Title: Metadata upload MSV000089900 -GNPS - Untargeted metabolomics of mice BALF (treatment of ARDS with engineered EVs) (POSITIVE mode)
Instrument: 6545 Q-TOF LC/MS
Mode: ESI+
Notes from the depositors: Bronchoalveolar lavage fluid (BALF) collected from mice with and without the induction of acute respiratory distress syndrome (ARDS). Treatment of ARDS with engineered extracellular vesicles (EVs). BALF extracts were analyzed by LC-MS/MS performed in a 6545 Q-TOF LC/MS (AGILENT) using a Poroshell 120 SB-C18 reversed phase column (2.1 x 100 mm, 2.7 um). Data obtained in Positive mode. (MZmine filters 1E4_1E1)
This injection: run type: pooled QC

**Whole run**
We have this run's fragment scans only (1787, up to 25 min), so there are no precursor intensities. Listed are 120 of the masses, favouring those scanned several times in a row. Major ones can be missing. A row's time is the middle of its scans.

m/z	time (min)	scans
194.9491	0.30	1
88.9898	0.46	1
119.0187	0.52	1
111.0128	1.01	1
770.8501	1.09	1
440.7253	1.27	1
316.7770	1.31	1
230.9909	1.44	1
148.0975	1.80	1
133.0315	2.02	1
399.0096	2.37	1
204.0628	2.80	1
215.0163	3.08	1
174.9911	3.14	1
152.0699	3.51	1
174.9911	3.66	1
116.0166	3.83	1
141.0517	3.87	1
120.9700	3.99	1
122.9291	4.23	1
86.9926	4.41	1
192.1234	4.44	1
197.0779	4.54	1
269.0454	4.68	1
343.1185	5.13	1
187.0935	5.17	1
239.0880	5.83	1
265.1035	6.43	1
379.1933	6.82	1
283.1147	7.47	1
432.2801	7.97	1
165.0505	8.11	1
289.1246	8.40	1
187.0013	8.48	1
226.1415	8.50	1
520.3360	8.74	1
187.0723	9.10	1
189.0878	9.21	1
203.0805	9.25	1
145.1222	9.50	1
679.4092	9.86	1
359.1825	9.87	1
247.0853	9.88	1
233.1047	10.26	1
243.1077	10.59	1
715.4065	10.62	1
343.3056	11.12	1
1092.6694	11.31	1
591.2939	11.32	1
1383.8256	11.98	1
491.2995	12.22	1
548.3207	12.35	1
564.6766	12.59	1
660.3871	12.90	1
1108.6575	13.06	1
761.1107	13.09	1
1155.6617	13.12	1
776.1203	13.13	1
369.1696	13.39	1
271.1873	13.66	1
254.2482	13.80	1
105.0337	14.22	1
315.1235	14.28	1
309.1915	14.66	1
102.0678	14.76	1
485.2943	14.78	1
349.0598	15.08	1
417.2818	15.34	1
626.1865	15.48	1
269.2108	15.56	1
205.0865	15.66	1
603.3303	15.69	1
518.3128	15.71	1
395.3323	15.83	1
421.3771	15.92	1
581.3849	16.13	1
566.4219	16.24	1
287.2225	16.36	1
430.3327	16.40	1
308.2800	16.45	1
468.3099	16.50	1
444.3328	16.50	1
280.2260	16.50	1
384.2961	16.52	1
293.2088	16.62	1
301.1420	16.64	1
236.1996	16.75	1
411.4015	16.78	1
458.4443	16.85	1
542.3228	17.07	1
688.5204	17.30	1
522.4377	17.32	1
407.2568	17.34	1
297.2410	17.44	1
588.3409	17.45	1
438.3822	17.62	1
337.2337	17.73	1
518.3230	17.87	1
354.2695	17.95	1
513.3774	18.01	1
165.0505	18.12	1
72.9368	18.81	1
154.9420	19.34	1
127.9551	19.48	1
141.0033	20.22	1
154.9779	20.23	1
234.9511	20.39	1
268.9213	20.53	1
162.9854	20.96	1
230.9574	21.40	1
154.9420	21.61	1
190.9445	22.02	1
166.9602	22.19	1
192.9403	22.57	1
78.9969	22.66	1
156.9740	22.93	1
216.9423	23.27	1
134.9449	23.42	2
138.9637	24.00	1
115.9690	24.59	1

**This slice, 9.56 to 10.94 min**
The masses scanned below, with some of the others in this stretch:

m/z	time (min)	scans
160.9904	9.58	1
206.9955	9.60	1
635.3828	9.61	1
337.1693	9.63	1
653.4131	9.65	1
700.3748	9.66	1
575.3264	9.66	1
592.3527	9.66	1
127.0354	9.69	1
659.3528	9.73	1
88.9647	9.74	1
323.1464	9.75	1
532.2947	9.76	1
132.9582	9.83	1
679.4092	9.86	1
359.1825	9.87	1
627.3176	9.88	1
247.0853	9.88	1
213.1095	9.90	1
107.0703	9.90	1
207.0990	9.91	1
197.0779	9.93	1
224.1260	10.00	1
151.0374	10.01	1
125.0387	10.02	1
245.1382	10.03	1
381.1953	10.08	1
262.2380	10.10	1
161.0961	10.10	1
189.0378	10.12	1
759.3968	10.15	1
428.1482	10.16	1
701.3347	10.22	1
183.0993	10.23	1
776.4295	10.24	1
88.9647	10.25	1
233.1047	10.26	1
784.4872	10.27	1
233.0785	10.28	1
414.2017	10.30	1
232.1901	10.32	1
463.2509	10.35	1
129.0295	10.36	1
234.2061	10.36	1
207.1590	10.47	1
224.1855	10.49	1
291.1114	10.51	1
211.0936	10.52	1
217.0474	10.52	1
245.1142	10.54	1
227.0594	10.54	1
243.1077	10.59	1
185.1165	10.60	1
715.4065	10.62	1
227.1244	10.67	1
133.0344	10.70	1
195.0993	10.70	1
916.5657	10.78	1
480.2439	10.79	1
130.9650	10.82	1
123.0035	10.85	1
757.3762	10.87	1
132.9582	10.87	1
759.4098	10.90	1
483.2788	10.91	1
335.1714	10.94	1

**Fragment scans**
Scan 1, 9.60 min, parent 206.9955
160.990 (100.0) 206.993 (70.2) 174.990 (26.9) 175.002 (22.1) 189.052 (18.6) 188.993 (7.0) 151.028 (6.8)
Mass differences fit CH2O2 to 160.990. Formula candidates: C6H7O6S+, score 0.11. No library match.

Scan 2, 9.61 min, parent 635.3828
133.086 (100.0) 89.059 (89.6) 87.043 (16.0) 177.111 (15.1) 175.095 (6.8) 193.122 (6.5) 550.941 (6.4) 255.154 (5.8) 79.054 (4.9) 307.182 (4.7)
[M+H]+ of C28H58O15, probably HO-PEG14-OH, OCCOCCOCCOCCOCCOCCOCCOCCOCCOCCOCCOCCOCCOCCO. Class: Organooxygen compounds.
Structure candidates for C28H58O15 [M+H]+, most likely first: HO-PEG14-OH, OCCOCCOCCOCCOCCOCCOCCOCCOCCOCCOCCOCCOCCOCCO, p=80%; none of these, p=20%
Peak formulas, by exact mass: 79.054: C6H7+; 87.043: C4H7O2+; 89.059: C4H9O2+ (piece *CCOCCO); 133.086: C6H13O3+ (piece *CCOCCOCCO); 175.095: C8H15O4+; 177.111: C8H17O4+ (piece *CCOCCOCCOCCO); 193.122: C12H17O2+

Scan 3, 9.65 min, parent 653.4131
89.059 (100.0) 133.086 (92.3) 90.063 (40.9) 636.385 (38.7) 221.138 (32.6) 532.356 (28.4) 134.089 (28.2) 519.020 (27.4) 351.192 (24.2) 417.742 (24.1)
Best ion formula, uncertain: C28H62NO15+. What was isolated is the M+1 isotope of that ion.

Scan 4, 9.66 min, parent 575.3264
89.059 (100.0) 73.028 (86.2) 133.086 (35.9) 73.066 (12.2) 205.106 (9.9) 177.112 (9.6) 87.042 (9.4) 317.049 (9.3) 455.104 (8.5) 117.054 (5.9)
Likely formula C25H50O14 ([M+H]+, ion C25H51O14+). Class: Carboxylic acids and derivatives.
Structure candidates for C25H50O14 [M+H]+, most likely first: O=COCCOCCOCCOCCOCCOCCOCCOCCOCCOCCOCCOCCO (in silico), p=16%; O=C(O)CCOCCOCCOCCOCCOCCOCCOCCOCCOCCOCCOCCO, p=6%; COC(=O)COCCOCCOCCOCCOCCOCCOCCOCCOCCOCCOCCO, p=4%; none of these, p=74%
Peak formulas, by exact mass: 73.028: C3H5O2+; 89.059: C4H9O2+; 117.054: C5H9O3+; 133.086: C6H13O3+; 177.112: C8H17O4+; 205.106: C9H17O5+

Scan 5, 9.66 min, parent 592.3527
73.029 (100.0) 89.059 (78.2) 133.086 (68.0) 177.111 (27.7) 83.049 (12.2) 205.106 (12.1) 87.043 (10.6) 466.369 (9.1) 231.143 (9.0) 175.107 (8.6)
Appears at about the same time as scan 4, and the two masses fit one molecule, C25H50O14, as [M+H]+ there and [M+NH4]+ here. So this ion is probably C25H54NO14+.
Structure candidates for C25H50O14 [M+NH4]+, most likely first: O=COCCOCCOCCOCCOCCOCCOCCOCCOCCOCCOCCOCCO (in silico), p=19%; COC(=O)COCCOCCOCCOCCOCCOCCOCCOCCOCCOCCOCCO, p=5%; O=C(O)CCOCCOCCOCCOCCOCCOCCOCCOCCOCCOCCOCCO, p=4%; none of these, p=72%
Peak formulas, by exact mass: 73.029: C3H5O2+; 83.049: C5H7O+; 87.043: C4H7O2+; 89.059: C4H9O2+; 133.086: C6H13O3+; 177.111: C8H17O4+; 205.106: C9H17O5+

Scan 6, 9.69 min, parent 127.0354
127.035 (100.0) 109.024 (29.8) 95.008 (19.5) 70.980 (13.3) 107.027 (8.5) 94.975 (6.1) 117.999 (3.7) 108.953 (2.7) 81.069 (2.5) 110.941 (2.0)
Reads as magnesium adduct ion (MgC3H7N2O2+). This scan alone may not settle the call.

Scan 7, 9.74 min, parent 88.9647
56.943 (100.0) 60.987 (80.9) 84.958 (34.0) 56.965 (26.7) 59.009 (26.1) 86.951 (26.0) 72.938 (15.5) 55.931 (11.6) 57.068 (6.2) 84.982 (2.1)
Reads as inorganic or metal-containing ion.

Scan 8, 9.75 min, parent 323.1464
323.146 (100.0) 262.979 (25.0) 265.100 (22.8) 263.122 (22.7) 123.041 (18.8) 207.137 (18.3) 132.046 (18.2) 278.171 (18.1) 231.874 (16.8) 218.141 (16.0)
Best ion formula, uncertain: C15H24NaO6+. This spectrum alone may not be enough to confirm it.

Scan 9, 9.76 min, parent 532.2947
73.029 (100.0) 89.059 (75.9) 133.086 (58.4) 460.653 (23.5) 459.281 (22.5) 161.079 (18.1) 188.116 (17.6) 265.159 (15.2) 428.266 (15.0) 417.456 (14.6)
[M+NH4]+ of C22H42O13; best candidate, uncertain: O=C(O)CCOCCOCCOCCOCCOCCOCCOCCOCCOCCC(=O)O.
Structure candidates for C22H42O13 [M+NH4]+, most likely first: O=C(O)CCOCCOCCOCCOCCOCCOCCOCCOCCOCCC(=O)O, p=68%; none of these, p=32%
Peak formulas, by exact mass: 73.029: C3H5O2+; 89.059: C4H9O2+; 133.086: C6H13O3+; 161.079: C7H13O4+; 265.159: C19H21O+; 459.281: C20H43O11+ (C2H3NO2 lost)

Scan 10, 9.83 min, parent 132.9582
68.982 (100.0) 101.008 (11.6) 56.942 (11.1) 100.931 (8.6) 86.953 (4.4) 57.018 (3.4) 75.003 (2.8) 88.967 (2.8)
Reads as inorganic or metal-containing ion.

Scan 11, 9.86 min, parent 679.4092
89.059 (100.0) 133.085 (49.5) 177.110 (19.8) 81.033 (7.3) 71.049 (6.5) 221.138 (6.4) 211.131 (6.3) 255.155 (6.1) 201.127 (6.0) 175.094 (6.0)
C30H62O16, seen as [M+H]+; assigned to HO-PEG15-OH, OCCOCCOCCOCCOCCOCCOCCOCCOCCOCCOCCOCCOCCOCCOCCO.
Structure candidates for C30H62O16 [M+H]+, most likely first: HO-PEG15-OH, OCCOCCOCCOCCOCCOCCOCCOCCOCCOCCOCCOCCOCCOCCOCCO, p=92%; none of these, p=8%
Peak formulas, by exact mass: 71.049: C4H7O+; 81.033: C5H5O+; 89.059: C4H9O2+ (piece *CCOCCO); 133.085: C6H13O3+ (piece *CCOCCOCCO); 177.110: C8H17O4+ (piece *CCOCCOCCOCCO); 201.127: C14H17O+; 211.131: C12H19O3+; 221.138: C10H21O5+ (piece *CCOCCOCCOCCOCCO)

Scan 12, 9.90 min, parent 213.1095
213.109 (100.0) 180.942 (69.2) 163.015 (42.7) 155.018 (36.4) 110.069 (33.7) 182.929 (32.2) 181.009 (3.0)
The ion is C9H18NaO4+. This ion alone may not settle the call. Much of the strong signal is not assigned to this ion.

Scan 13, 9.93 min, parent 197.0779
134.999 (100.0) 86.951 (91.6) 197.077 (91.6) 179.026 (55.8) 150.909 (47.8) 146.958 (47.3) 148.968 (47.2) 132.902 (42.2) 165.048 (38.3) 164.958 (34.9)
The ion is C8H14NaO4+. This ion alone may not settle the call. Much of the strong signal is not assigned to this ion.

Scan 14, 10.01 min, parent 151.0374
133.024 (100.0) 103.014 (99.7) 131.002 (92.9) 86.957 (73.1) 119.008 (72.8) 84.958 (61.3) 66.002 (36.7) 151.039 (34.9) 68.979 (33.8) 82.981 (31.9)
No confident formula. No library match.

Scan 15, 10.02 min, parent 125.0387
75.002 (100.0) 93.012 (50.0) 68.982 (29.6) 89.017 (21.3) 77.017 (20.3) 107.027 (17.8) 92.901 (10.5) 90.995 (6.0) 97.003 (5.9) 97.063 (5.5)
Reads as aluminium adduct ion (AlC2H10O4+).

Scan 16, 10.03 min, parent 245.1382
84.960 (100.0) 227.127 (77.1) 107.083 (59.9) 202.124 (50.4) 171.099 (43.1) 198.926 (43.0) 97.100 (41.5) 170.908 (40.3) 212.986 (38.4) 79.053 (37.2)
Best ion formula, uncertain: C12H21O5+. This scan alone may not settle the call. Much of the strong signal is not assigned to this ion.

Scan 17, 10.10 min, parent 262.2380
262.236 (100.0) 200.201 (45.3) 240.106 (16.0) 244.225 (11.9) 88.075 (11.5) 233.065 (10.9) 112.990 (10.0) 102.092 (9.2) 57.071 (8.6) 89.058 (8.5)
Best ion formula, uncertain: C14H32NO3+.
Peak formulas, by exact mass: 57.071: C4H9+; 88.075: C4H10NO+; 102.092: C5H12NO+; 200.201: C12H26NO+ (C2H6O2 lost); 244.225: C14H30NO2+ (H2O lost); 262.236: C14H32NO3+ precursor

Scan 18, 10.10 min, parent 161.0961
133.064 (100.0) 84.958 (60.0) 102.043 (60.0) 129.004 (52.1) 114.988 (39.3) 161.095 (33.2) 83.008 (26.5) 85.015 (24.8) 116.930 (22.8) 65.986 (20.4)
Best ion formula, uncertain: C11H13O+. This scan alone may not settle the call. Much of the strong signal is not assigned to this ion.

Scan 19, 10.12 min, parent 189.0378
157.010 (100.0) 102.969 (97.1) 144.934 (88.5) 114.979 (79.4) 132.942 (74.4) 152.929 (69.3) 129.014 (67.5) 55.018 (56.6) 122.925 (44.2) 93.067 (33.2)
Mass differences fit CH4O to 157.010. No confident formula. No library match.

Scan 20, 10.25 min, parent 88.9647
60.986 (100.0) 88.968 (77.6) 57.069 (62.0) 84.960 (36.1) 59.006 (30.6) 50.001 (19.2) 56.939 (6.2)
Reads as inorganic or metal-containing ion.

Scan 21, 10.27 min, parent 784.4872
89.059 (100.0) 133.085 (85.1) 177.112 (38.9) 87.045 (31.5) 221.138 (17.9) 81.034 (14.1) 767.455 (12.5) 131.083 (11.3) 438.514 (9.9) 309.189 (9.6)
[M+NH4]+ of C34H70O18, probably HO-PEG17-OH, OCCOCCOCCOCCOCCOCCOCCOCCOCCOCCOCCOCCOCCOCCOCCOCCOCCO. Class: Organooxygen compounds.
Structure candidates for C34H70O18 [M+NH4]+, most likely first: HO-PEG17-OH, OCCOCCOCCOCCOCCOCCOCCOCCOCCOCCOCCOCCOCCOCCOCCOCCOCCO, p=82%; none of these, p=18%
Peak formulas, by exact mass: 81.034: C5H5O+; 87.045: C4H7O2+; 89.059: C4H9O2+ (piece *CCOCCO); 133.085: C6H13O3+ (piece *CCOCCOCCO); 177.112: C8H17O4+ (piece *CCOCCOCCOCCO); 221.138: C10H21O5+ (piece *CCOCCOCCOCCOCCO); 309.189: C14H29O7+ (piece *CCOCCOCCOCCOCCOCCOCCO); 767.455: C34H71O18+ (NH3 lost)

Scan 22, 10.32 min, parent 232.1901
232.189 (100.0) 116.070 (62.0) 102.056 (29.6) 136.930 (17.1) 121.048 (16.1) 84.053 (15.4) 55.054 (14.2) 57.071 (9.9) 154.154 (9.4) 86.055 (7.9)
Best ion formula, uncertain: C12H26NO3+.

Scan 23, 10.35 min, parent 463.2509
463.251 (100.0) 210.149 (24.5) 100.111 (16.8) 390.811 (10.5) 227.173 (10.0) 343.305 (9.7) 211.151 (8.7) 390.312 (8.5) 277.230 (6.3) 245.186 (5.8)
The ion is C20H40NaO10+. This ion alone may not settle the call.

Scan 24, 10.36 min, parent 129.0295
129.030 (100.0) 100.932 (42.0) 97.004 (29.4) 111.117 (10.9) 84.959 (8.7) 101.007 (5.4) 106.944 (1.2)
Reads as inorganic or metal-containing ion.

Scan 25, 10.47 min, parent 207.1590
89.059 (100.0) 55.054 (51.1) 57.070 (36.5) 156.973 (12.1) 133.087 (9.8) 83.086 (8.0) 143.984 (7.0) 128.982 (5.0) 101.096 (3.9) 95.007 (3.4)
[M+H]+ of C10H22O4, probably Triethylene glycol monobutyl ether, CCCCOCCOCCOCCO. Class: Organooxygen compounds.
Structure candidates for C10H22O4 [M+H]+, most likely first: Triethylene glycol monobutyl ether, CCCCOCCOCCOCCO, p=89%; none of these, p=11%
Peak formulas, by exact mass: 55.054: C4H7+; 57.070: C4H9+ (piece *CCCC); 83.086: C6H11+; 89.059: C4H9O2+ (piece *CCOCCO); 133.087: C6H13O3+ (piece *CCOCCOCCO)

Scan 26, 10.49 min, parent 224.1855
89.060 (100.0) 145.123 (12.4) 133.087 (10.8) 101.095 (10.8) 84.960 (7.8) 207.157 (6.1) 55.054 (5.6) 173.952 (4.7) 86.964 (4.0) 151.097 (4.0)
Comes out with scan 25, and together they fit one molecule, C10H22O4, as [M+H]+ there and [M+NH4]+ here. C10H22O4, seen as [M+NH4]+; assigned to Triethylene glycol monobutyl ether, CCCCOCCOCCOCCO. Class: Organooxygen compounds.
Structure candidates for C10H22O4 [M+NH4]+, most likely first: Triethylene glycol monobutyl ether, CCCCOCCOCCOCCO, p=95%; none of these, p=5%
Peak formulas, by exact mass: 55.054: C4H7+; 89.060: C4H9O2+ (piece *CCOCCO); 101.095: C6H13O+ (piece *CCOCCCC); 145.123: C8H17O2+ (piece *CCOCCOCCCC)

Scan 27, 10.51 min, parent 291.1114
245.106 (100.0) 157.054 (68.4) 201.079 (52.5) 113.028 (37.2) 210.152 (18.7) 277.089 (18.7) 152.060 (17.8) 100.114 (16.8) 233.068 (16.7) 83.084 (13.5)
Mass differences fit CH2O2 to 245.106. No confident formula. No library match.

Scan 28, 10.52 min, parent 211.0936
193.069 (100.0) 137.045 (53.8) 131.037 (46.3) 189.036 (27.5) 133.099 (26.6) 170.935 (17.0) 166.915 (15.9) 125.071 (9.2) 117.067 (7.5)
The ion is C9H16NaO4+. This ion alone may not settle the call. Much of the strong signal is not assigned to this ion.

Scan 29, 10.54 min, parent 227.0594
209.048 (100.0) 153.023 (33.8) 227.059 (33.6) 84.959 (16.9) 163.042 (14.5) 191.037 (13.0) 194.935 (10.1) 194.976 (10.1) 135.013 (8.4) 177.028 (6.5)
Reads as calcium adduct ion (CaC9H15O4+).

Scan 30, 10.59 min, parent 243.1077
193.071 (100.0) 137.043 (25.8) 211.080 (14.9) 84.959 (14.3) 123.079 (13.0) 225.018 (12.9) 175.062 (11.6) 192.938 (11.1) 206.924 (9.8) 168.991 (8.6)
Best ion formula, uncertain: C9H15N4O4+. This scan alone may not settle the call.
Peak formulas, by exact mass: 175.062: C8H7N4O+; 193.071: C8H9N4O2+

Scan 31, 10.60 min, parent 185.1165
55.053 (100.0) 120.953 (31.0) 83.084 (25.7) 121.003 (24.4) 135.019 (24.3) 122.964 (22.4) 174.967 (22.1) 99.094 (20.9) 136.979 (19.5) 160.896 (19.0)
The ion is C10H17O3+. This scan alone may not settle the call. Much of the strong signal is not assigned to this ion.

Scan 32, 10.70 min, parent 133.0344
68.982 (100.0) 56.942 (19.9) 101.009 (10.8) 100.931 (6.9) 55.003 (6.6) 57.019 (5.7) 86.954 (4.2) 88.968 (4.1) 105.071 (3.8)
Reads as magnesium adduct ion (MgC3H9O4+).

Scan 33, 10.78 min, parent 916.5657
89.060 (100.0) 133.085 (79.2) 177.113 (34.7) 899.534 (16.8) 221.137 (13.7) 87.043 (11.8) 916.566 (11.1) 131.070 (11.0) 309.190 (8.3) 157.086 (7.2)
[M+NH4]+ of C40H82O21, probably OCCOCCOCCOCCOCCOCCOCCOCCOCCOCCOCCOCCOCCOCCOCCOCCOCCOCCOCCOCCO. Class: Organooxygen compounds.
Structure candidates for C40H82O21 [M+NH4]+, most likely first: OCCOCCOCCOCCOCCOCCOCCOCCOCCOCCOCCOCCOCCOCCOCCOCCOCCOCCOCCOCCO, p=73%; none of these, p=27%
Peak formulas, by exact mass: 87.043: C4H7O2+; 89.060: C4H9O2+ (piece *CCOCCO); 131.070: C6H11O3+; 133.085: C6H13O3+ (piece *CCOCCOCCO); 157.086: C8H13O3+; 177.113: C8H17O4+ (piece *CCOCCOCCOCCO); 221.137: C10H21O5+ (piece *CCOCCOCCOCCOCCO); 309.190: C14H29O7+ (piece *CCOCCOCCOCCOCCOCCOCCO); 899.534: C40H83O21+ (NH3 lost); 916.566: C40H86NO21+ precursor

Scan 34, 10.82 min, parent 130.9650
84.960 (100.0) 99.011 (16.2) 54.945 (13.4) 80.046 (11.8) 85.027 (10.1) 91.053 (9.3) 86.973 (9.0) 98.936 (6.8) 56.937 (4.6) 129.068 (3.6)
Reads as inorganic or metal-containing ion.

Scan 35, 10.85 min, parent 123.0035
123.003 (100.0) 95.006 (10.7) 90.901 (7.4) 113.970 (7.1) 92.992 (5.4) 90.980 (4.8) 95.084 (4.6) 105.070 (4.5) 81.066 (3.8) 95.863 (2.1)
Reads as inorganic or metal-containing ion. This scan alone may not settle the call.

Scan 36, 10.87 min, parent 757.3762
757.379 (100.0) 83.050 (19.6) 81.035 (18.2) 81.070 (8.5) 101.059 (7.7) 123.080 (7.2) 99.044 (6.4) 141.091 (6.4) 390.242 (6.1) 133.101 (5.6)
Formula candidates: C39H58NaO13+, score 0.15. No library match.

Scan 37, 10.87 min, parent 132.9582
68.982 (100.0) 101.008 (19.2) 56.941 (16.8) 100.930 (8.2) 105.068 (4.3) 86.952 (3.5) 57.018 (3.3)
Reads as inorganic or metal-containing ion.

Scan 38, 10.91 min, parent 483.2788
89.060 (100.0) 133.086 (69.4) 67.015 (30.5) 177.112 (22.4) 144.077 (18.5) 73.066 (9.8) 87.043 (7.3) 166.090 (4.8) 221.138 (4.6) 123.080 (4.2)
No confident formula. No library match.

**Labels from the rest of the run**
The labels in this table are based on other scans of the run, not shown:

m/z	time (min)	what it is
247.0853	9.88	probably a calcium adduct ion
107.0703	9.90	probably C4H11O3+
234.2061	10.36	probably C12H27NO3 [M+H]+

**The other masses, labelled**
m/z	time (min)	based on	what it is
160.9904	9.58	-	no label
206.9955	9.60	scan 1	no label
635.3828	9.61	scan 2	likely HO-PEG14-OH, C28H58O15 [M+H]+, usually a lab contaminant
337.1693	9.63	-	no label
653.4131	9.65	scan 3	perhaps an isotope peak of C28H62NO15+
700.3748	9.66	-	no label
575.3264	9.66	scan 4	probably C25H50O14 [M+H]+
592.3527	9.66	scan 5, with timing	probably [M+NH4]+ of the molecule that gives 575.3264 (C25H50O14)
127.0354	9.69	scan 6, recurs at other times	probably a magnesium adduct ion (perhaps background, or a peak's tail)
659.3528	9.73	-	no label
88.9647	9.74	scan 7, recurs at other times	probably an inorganic or metal-containing ion (perhaps background, or a peak's tail)
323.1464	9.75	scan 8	tentatively C15H24NaO6+
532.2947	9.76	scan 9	tentatively O=C(O)CCOCCOCCOCCOCCOCCOCCOCCOCCOCCC(=O)O, C22H42O13 [M+NH4]+, usually a lab contaminant
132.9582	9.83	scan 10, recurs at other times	probably an inorganic or metal-containing ion (perhaps background, or a peak's tail)
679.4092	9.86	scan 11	HO-PEG15-OH, C30H62O16 [M+H]+, usually a lab contaminant
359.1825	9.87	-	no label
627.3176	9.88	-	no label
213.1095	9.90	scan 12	probably C9H18NaO4+ (the spectrum may be mixed)
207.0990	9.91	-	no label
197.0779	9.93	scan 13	probably C8H14NaO4+ (the spectrum may be mixed)
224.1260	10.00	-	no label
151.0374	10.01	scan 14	no label
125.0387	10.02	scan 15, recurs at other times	probably an aluminium adduct ion (perhaps background, or a peak's tail)
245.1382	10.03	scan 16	tentatively C12H21O5+ (the spectrum may be mixed)
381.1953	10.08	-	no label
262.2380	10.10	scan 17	tentatively C14H32NO3+
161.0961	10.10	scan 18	tentatively C11H13O+ (the spectrum may be mixed)
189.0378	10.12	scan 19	no label
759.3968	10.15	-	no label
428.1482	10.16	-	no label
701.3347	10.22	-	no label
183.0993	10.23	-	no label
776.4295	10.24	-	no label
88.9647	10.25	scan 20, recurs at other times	probably an inorganic or metal-containing ion (perhaps background, or a peak's tail)
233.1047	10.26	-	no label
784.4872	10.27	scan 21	likely HO-PEG17-OH, C34H70O18 [M+NH4]+, usually a lab contaminant
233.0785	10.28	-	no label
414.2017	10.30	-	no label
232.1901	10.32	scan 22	tentatively C12H26NO3+
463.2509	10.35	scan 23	probably C20H40NaO10+
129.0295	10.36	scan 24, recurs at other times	probably an inorganic or metal-containing ion (perhaps background, or a peak's tail)
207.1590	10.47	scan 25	likely Triethylene glycol monobutyl ether, C10H22O4 [M+H]+, usually a lab contaminant
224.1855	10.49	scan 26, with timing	probably [M+NH4]+ of the molecule that gives 207.1590 (likely Triethylene glycol monobutyl ether), usually a lab contaminant
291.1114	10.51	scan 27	no label
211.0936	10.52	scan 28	probably C9H16NaO4+ (the spectrum may be mixed)
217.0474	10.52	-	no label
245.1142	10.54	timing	probably [M+K]+ of the molecule that gives 207.1590 (likely Triethylene glycol monobutyl ether), usually a lab contaminant
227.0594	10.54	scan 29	probably a calcium adduct ion
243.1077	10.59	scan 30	tentatively C9H15N4O4+
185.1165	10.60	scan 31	probably C10H17O3+ (the spectrum may be mixed)
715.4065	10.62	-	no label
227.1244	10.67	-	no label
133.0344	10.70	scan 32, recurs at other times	probably a magnesium adduct ion (perhaps background, or a peak's tail)
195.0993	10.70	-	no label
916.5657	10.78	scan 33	likely OCCOCCOCCOCCOCCOCCOCCOCCOCCOCCOCCOCCOCCOCCOCCOCCOCCOCCOCCOCCO, C40H82O21 [M+NH4]+, usually a lab contaminant
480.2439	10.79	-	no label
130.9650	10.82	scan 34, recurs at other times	probably an inorganic or metal-containing ion (perhaps background, or a peak's tail)
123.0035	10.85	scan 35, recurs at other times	probably an inorganic or metal-containing ion (perhaps background, or a peak's tail)
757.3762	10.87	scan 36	no label
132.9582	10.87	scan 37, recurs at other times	probably an inorganic or metal-containing ion (perhaps background, or a peak's tail)
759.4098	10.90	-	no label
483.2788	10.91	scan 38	no label
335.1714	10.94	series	probably a PEG-type polymer or detergent, in a series 44.026 Da apart in neutral mass

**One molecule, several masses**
- At 9.66 min, 2 masses probably come from one molecule, C25H50O14: 575.3264 [M+H]+ and 592.3527 [M+NH4]+.
- At 10.47 min, 3 masses probably come from one molecule, likely Triethylene glycol monobutyl ether (C10H22O4), usually a lab contaminant: 207.1590 [M+H]+, 224.1855 [M+NH4]+ and 245.1142 [M+K]+.